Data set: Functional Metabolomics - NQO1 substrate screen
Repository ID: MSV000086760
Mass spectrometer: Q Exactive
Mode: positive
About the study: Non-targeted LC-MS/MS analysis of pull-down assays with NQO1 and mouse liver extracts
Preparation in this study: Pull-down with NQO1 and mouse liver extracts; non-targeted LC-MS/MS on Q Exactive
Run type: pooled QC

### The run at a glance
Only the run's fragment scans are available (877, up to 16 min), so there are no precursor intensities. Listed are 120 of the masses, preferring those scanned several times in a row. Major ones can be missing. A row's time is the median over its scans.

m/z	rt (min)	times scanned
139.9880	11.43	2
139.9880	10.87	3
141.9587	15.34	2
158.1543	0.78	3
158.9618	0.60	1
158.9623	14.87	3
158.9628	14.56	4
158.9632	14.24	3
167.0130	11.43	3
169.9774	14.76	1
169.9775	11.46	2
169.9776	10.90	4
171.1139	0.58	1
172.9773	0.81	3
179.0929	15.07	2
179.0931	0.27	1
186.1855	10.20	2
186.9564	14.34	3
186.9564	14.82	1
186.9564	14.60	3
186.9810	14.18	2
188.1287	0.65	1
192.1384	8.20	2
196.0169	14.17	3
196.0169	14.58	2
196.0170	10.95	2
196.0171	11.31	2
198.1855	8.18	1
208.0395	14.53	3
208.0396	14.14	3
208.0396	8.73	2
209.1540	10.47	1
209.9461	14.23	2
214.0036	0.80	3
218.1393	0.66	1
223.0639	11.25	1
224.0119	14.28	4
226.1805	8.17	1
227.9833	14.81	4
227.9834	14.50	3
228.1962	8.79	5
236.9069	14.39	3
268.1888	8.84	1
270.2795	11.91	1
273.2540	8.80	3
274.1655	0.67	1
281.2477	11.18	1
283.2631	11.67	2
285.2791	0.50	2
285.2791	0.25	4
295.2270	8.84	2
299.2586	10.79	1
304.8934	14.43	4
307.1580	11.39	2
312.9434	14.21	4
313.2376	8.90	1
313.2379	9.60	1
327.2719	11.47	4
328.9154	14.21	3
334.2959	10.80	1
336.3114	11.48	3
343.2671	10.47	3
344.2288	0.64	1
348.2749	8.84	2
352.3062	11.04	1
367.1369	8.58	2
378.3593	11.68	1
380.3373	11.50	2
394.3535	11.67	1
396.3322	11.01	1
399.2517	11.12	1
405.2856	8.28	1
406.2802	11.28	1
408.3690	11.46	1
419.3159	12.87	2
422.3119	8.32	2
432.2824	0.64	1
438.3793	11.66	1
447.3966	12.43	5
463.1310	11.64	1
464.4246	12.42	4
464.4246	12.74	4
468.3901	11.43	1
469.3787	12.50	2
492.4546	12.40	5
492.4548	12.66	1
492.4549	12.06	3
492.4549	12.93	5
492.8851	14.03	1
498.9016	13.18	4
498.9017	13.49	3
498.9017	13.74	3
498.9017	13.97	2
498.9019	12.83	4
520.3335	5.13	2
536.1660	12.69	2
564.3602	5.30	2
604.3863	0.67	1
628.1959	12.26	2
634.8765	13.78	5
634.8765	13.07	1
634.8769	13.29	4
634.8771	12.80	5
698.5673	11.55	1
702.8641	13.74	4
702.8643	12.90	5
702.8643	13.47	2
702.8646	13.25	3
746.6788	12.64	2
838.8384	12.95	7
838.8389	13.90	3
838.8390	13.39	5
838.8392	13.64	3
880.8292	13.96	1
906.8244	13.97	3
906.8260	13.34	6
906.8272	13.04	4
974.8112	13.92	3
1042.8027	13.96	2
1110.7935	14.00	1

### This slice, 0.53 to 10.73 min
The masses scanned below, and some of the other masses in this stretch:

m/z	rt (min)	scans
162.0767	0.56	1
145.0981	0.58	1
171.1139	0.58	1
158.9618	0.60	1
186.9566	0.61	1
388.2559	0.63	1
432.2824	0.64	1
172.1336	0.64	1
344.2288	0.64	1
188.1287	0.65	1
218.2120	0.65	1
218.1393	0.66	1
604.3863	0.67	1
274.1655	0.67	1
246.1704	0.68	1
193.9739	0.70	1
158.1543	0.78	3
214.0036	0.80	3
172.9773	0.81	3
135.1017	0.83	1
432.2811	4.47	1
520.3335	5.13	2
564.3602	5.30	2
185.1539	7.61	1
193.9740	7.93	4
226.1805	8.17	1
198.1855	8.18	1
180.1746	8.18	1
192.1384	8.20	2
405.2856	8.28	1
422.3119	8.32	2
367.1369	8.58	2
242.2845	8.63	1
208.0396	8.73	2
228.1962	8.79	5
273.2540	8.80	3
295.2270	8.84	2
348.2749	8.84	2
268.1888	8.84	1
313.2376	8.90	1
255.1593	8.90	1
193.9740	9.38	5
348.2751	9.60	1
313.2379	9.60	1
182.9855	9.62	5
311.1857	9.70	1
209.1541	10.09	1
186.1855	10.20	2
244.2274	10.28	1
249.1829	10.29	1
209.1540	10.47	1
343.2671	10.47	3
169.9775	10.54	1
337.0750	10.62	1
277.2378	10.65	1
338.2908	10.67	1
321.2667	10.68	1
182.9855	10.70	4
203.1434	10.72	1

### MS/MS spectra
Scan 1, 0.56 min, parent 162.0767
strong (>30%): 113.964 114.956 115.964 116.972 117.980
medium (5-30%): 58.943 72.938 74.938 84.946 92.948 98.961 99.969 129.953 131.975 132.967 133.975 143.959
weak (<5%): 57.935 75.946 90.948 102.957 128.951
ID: Tentative composition C6H12NO4+. Some main peaks are unassigned, so the spectrum may be mixed.

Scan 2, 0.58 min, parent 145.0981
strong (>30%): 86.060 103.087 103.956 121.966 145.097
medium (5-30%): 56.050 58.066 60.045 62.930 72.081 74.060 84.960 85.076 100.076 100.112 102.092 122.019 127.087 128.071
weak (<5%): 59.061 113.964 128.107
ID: Ion C6H13N2O2+, likely [M+H]+ of C6H12N2O2; structure open.

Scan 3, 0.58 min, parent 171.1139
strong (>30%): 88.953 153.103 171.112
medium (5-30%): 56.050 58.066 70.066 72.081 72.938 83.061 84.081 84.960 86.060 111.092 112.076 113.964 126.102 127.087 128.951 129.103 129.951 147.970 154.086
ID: Ion C8H15N2O2+, likely [M+H]+ of C8H14N2O2; structure open. (p = 0.76).
Annotated peaks:
56.050 = C3H6N+
58.066 = C3H8N+
70.066 = C4H8N+
72.081 = C4H10N+ (loss of C4H5NO2)
83.061 = C4H7N2+ (loss of C4H8O2)
84.081 = C5H10N+ (loss of C3H5NO2)
86.060 = C4H8NO+ (loss of C4H7NO)
111.092 = C6H11N2+ (loss of C2H4O2)
112.076 = C6H10NO+ (loss of C2H5NO)
127.087 = C6H11N2O+ (loss of C2H4O)
129.103 = C6H13N2O+ (loss of C2H2O)
153.103 = C8H13N2O+ (loss of H2O)
154.086 = C8H12NO2+ (loss of NH3)
171.112 = C8H15N2O2+ precursor

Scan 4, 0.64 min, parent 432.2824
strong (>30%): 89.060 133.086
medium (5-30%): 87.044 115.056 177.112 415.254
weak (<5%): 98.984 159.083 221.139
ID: [M+NH4]+ of C18H38O10, probably Nonaethylene glycol, OCCOCCOCCOCCOCCOCCOCCOCCOCCO. (p = 0.88). Likely class: Organooxygen compounds.
Annotated peaks:
87.044 = C4H7O2+
89.060 = C4H9O2+ (piece *CCOCCO)
133.086 = C6H13O3+ (piece *CCOCCOCCO)
177.112 = C8H17O4+ (piece *CCOCCOCCOCCO)
415.254 = C18H39O10+ (loss of NH3)
Structure candidates for C18H38O10 [M+NH4]+, most likely first:
Nonaethylene glycol, OCCOCCOCCOCCOCCOCCOCCOCCOCCO 88%
none of these 12%

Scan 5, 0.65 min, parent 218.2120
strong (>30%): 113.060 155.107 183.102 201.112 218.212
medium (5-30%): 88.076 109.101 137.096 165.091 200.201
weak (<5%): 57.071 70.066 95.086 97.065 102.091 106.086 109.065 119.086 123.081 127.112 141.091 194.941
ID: Ion C12H28NO2+, likely [M+NH4]+ of C12H24O2; structure open. Some main peaks are unassigned, so the spectrum may be mixed.

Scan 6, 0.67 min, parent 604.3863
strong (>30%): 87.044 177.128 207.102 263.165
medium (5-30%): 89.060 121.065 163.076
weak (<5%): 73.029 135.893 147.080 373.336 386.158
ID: [M+NH4]+ of C34H50O8, probably Cc1cc(CCC(=O)OCCOCCOCCOC(=O)CCc2cc(C)c(O)c(C(C)(C)C)c2)cc(C(C)(C)C)c1O. (p = 0.84). Likely class: Benzene and substituted derivatives.
Annotated peaks:
87.044 = C4H7O2+
121.065 = C8H9O+
147.080 = C10H11O+
163.076 = C10H11O2+
177.128 = C12H17O+ (piece *Cc1cc(C)c(O)c(C(C)(C)C)c1)
207.102 = C12H15O3+
263.165 = C16H23O3+ (piece *CCOC(=O)CCc1cc(C)c(O)c(C(C)(C)C)c1)
Structure candidates for C34H50O8 [M+NH4]+, most likely first:
Cc1cc(CCC(=O)OCCOCCOCCOC(=O)CCc2cc(C)c(O)c(C(C)(C)C)c2)cc(C(C)(C)C)c1O 84%
none of these 16%

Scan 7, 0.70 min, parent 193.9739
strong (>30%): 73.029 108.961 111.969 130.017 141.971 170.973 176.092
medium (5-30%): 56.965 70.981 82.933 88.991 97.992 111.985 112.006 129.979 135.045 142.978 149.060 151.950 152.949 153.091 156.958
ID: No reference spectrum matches. Formula: undetermined.

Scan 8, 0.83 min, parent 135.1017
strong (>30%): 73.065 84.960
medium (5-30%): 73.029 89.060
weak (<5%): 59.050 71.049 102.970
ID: [M+H]+ of C6H14O3, probably 2-(2-Ethoxyethoxy)ethanol, CCOCCOCCO. (p = 0.78). Likely class: Organooxygen compounds.
Annotated peaks:
73.029 = C3H5O2+
73.065 = C4H9O+ (piece *CCOCC)
89.060 = C4H9O2+ (loss of C2H6O)
Structure candidates for C6H14O3 [M+H]+, most likely first:
2-(2-Ethoxyethoxy)ethanol, CCOCCOCCO 78%
none of these 22%

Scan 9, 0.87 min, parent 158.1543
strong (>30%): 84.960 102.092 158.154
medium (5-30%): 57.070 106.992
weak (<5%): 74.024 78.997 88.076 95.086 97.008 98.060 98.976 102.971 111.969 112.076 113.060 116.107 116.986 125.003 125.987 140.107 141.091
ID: Tentative composition C9H20NO+. This scan alone may not settle the call.

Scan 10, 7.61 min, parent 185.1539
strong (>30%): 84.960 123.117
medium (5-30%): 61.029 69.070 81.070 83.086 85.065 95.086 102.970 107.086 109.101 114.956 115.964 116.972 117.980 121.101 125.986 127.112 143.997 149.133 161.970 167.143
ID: Ion C11H21O2+, likely [M+H]+ of C11H20O2; structure open. (p = 0.93).
Annotated peaks:
61.029 = C2H5O2+
69.070 = C5H9+
81.070 = C6H9+
83.086 = C6H11+
85.065 = C5H9O+
95.086 = C7H11+ (loss of C4H10O2)
107.086 = C8H11+
109.101 = C8H13+ (loss of C3H8O2)
121.101 = C9H13+
123.117 = C9H15+ (loss of C2H6O2)
127.112 = C8H15O+ (loss of C3H6O)
149.133 = C11H17+ (loss of 2 H2O)
167.143 = C11H19O+ (loss of H2O)
Structure candidates for C11H20O2 [M+H]+, most likely first:
undecane-2,9-dione, CCC(=O)CCCCCCC(C)=O 10%
CCC(=O)C1(C)CC(O)CC1(C)C 4%
none of these 86%

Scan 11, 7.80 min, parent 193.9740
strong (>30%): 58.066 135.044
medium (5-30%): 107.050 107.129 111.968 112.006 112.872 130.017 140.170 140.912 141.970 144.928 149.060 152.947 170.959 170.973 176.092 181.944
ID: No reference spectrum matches. Formula: undetermined.

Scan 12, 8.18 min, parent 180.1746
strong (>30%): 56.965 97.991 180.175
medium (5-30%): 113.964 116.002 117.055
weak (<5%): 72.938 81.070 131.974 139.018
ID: The ion is C12H22N+. Another ion of the same compound would help confirm this. Some main peaks are unassigned, so the spectrum may be mixed.

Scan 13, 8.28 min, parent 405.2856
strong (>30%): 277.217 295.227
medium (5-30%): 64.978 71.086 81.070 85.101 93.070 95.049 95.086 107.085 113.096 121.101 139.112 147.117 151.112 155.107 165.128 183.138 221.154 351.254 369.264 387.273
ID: Tentatively the lipid MG 18:1;O3 (C21H40O7, [M+H]+). (p = 0.52).
Annotated peaks:
71.086 = C5H11+
81.070 = C6H9+
85.101 = C6H13+
93.070 = C7H9+
95.049 = C6H7O+
95.086 = C7H11+
107.085 = C8H11+
113.096 = C7H13O+
121.101 = C9H13+
139.112 = C9H15O+
147.117 = C11H15+
151.112 = C10H15O+
155.107 = C9H15O2+
165.128 = C11H17O+
183.138 = C11H19O2+
221.154 = C14H21O2+
277.217 = C18H29O2+
295.227 = C18H31O3+
351.254 = C21H35O4+ (loss of 3 H2O)
369.264 = C21H37O5+ (loss of 2 H2O)
387.273 = C21H39O6+ (loss of H2O)

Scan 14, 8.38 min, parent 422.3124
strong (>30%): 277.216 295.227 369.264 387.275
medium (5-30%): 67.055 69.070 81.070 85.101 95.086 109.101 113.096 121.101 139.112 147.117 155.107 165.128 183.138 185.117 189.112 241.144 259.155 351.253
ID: Elutes with scan 13, and the two masses fit one molecule, C21H40O7, as [M+H]+ there and [M+NH4]+ here. Tentatively the lipid MG 18:1;O3 (C21H40O7, [M+NH4]+). (p = 0.51).
Annotated peaks:
67.055 = C5H7+
69.070 = C5H9+
81.070 = C6H9+
85.101 = C6H13+
95.086 = C7H11+
109.101 = C8H13+
113.096 = C7H13O+
121.101 = C9H13+
139.112 = C9H15O+
147.117 = C11H15+
155.107 = C9H15O2+
165.128 = C11H17O+
183.138 = C11H19O2+
185.117 = C10H17O3+
189.112 = C9H17O4+
277.216 = C18H29O2+
295.227 = C18H31O3+
351.253 = C21H35O4+
369.264 = C21H37O5+ (loss of 2 H2O + NH3)
387.275 = C21H39O6+ (loss of H2O + NH3)

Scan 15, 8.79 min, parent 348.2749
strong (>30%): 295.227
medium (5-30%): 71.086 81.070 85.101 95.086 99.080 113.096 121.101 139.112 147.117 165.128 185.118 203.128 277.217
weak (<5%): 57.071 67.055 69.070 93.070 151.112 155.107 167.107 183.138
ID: Tentatively the lipid FA 18:1;O3 (C18H34O5, [M+NH4]+). (p = 0.57).
Annotated peaks:
67.055 = C5H7+
69.070 = C5H9+
71.086 = C5H11+
81.070 = C6H9+
85.101 = C6H13+
93.070 = C7H9+
95.086 = C7H11+
99.080 = C6H11O+
113.096 = C7H13O+
121.101 = C9H13+
139.112 = C9H15O+
147.117 = C11H15+
155.107 = C9H15O2+
165.128 = C11H17O+
183.138 = C11H19O2+
185.118 = C10H17O3+
203.128 = C10H19O4+
277.217 = C18H29O2+
295.227 = C18H31O3+ (loss of 2 H2O + NH3)

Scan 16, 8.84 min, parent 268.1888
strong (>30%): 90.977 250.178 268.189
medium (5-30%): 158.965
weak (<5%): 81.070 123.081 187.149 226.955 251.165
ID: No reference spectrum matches. Formula: undetermined. Precursor loses H2O to 250.178.

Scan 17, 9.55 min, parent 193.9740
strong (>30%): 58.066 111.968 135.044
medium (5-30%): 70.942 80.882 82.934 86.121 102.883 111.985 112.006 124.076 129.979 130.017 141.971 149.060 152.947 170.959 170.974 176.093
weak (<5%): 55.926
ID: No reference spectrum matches. Formula: undetermined.

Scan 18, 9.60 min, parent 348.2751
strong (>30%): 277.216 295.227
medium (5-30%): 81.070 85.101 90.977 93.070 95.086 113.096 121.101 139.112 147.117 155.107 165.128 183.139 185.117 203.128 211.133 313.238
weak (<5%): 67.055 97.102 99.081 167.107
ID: Tentatively the lipid FA 18:1;O3 (C18H34O5, [M+NH4]+). (p = 0.57).
Annotated peaks:
81.070 = C6H9+
85.101 = C6H13+
93.070 = C7H9+
95.086 = C7H11+
97.102 = C7H13+
99.081 = C6H11O+
113.096 = C7H13O+
121.101 = C9H13+
139.112 = C9H15O+
147.117 = C11H15+
155.107 = C9H15O2+
165.128 = C11H17O+
167.107 = C10H15O2+
183.139 = C11H19O2+
185.117 = C10H17O3+
203.128 = C10H19O4+
277.216 = C18H29O2+
295.227 = C18H31O3+ (loss of 2 H2O + NH3)
313.238 = C18H33O4+ (loss of H2O + NH3)

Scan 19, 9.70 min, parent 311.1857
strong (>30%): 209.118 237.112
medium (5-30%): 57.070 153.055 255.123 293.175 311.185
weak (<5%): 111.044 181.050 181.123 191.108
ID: Ion C17H27O5+, likely [M+H]+ of C17H26O5; structure open. (p = 0.83).
Annotated peaks:
57.070 = C4H9+
153.055 = C8H9O3+
209.118 = C12H17O3+
237.112 = C13H17O4+ (loss of C4H10O)
255.123 = C13H19O5+ (loss of C4H8)
293.175 = C17H25O4+ (loss of H2O)
311.185 = C17H27O5+ precursor

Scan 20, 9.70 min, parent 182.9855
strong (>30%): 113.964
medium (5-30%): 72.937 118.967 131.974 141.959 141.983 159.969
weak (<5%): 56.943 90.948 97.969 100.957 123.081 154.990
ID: Reads as inorganic or metal-containing ion. (p = 0.80)

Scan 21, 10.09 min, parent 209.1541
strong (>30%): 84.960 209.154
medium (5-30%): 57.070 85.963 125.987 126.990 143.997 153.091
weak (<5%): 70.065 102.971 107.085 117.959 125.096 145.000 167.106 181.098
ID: Tentative composition C13H21O2+. This spectrum alone may not be enough to confirm it.

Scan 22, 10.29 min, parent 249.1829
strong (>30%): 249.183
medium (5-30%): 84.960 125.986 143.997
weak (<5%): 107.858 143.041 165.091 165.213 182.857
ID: The ion is C14H26NaO2+. Another ion of the same compound would help confirm this.

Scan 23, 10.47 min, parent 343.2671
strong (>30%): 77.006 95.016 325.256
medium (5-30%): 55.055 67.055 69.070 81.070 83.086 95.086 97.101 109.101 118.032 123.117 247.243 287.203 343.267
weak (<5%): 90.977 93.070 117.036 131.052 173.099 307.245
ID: Ion C20H39O2S+, likely [M+H]+ of C20H38O2S; structure open. (p = 0.75).
Annotated peaks:
55.055 = C4H7+
67.055 = C5H7+
69.070 = C5H9+
77.006 = C2H5OS+
81.070 = C6H9+
83.086 = C6H11+
95.016 = C2H7O2S+
95.086 = C7H11+
97.101 = C7H13+
109.101 = C8H13+
117.036 = C5H9OS+
123.117 = C9H15+
247.243 = C18H31+
287.203 = C16H31O2S+ (loss of C4H8)
307.245 = C20H35S+ (loss of 2 H2O)
325.256 = C20H37OS+ (loss of H2O)
343.267 = C20H39O2S+ precursor
Structure candidates for C20H38O2S [M+H]+, most likely first:
CCCCCC=CCC=CCCCCCCCCS(=O)CCO (in silico) 18%
none of these 82%

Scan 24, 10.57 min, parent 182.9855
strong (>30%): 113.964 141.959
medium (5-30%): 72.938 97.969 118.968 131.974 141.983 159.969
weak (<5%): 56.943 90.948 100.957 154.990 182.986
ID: Reads as inorganic or metal-containing ion. (p = 0.80)

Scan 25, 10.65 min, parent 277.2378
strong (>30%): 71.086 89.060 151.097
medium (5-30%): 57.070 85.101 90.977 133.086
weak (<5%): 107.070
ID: [M+H]+ of C15H32O4; best candidate, uncertain: 2-[2-(2-nonoxyethoxy)ethoxy]ethanol, CCCCCCCCCOCCOCCOCCO. (p = 0.64). Likely class: Organooxygen compounds.
Annotated peaks:
57.070 = C4H9+
71.086 = C5H11+
85.101 = C6H13+
151.097 = C6H15O4+
Structure candidates for C15H32O4 [M+H]+, most likely first:
2-[2-(2-nonoxyethoxy)ethoxy]ethanol, CCCCCCCCCOCCOCCOCCO 64%
none of these 36%

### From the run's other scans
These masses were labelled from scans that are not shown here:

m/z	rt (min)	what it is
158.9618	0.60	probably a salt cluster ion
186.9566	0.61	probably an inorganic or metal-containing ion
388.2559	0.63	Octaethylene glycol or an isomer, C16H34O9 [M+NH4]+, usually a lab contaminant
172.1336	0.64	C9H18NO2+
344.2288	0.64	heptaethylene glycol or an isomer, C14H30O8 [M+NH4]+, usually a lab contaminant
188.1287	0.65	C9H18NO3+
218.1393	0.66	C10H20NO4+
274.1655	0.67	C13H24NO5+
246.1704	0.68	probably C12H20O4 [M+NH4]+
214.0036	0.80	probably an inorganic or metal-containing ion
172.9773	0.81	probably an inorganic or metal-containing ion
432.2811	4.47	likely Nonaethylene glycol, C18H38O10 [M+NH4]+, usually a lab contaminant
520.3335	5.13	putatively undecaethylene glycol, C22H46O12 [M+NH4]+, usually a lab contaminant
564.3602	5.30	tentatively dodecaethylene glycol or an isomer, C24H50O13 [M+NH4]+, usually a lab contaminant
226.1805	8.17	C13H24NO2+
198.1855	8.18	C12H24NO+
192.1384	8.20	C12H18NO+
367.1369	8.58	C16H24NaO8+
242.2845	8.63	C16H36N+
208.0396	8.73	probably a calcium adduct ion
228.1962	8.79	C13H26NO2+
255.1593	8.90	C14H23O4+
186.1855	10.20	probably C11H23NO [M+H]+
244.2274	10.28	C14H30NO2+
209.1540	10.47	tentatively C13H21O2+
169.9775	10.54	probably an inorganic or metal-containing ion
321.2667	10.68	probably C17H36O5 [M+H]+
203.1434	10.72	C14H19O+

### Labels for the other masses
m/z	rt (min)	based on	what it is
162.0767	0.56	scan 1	tentatively C6H12NO4+ (the spectrum may be mixed)
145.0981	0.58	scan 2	probably C6H12N2O2 [M+H]+
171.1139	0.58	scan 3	probably C8H14N2O2 [M+H]+
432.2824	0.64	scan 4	likely Nonaethylene glycol, C18H38O10 [M+NH4]+, usually a lab contaminant
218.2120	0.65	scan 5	probably C12H24O2 [M+NH4]+ (the spectrum may be mixed)
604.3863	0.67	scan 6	likely Cc1cc(CCC(=O)OCCOCCOCCOC(=O)CCc2cc(C)c(O)c(C(C)(C)C)c2)cc(C(C)(C)C)c1O, C34H50O8 [M+NH4]+, usually a lab contaminant
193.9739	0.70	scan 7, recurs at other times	not assigned (perhaps background, or a peak's tail)
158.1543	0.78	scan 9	tentatively C9H20NO+
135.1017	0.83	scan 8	likely 2-(2-Ethoxyethoxy)ethanol, C6H14O3 [M+H]+, usually a lab contaminant
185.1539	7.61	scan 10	probably C11H20O2 [M+H]+
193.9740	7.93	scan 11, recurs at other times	not assigned (perhaps background, or a peak's tail)
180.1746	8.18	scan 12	probably C12H22N+ (the spectrum may be mixed)
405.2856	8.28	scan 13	tentatively MG 18:1;O3, C21H40O7 [M+H]+
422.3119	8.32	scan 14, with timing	probably [M+NH4]+ of the molecule that gives 405.2856 (tentatively MG 18:1;O3)
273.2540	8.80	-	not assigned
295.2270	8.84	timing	probably [M+H-2H2O]+ of the molecule that gives 348.2749 (tentatively FA 18:1;O3)
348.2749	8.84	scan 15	tentatively FA 18:1;O3, C18H34O5 [M+NH4]+
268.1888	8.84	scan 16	not assigned
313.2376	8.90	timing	probably [M+H-H2O]+ of the molecule that gives 348.2749 (tentatively FA 18:1;O3)
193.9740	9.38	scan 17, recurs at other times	not assigned (perhaps background, or a peak's tail)
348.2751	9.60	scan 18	tentatively FA 18:1;O3, C18H34O5 [M+NH4]+
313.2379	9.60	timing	probably [M+H-H2O]+ of the molecule that gives 348.2751 (tentatively FA 18:1;O3)
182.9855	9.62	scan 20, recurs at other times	probably an inorganic or metal-containing ion (perhaps background, or a peak's tail)
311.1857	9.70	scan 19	probably C17H26O5 [M+H]+
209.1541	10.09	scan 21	tentatively C13H21O2+
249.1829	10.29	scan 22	probably C14H26NaO2+
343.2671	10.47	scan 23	probably C20H38O2S [M+H]+
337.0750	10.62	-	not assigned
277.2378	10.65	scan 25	tentatively 2-[2-(2-nonoxyethoxy)ethoxy]ethanol, C15H32O4 [M+H]+, usually a lab contaminant
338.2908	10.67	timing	probably [M+NH4]+ of the molecule that gives 321.2667 (C17H36O5)
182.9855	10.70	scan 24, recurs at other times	probably an inorganic or metal-containing ion (perhaps background, or a peak's tail)

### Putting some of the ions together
- At 8.28 min, 2 masses probably come from one molecule, tentatively MG 18:1;O3 (C21H40O7): 405.2856 [M+H]+ and 422.3119 [M+NH4]+.
- At 8.84 min, 3 masses probably come from one molecule, tentatively FA 18:1;O3 (C18H34O5): 348.2749 [M+NH4]+, 313.2376 [M+H-H2O]+ and 295.2270 [M+H-2H2O]+.
- At 9.60 min, 2 masses probably come from one molecule, tentatively FA 18:1;O3 (C18H34O5): 348.2751 [M+NH4]+ and 313.2379 [M+H-H2O]+.
- At 10.68 min, 2 masses probably come from one molecule, C17H36O5: 321.2667 [M+H]+ and 338.2908 [M+NH4]+.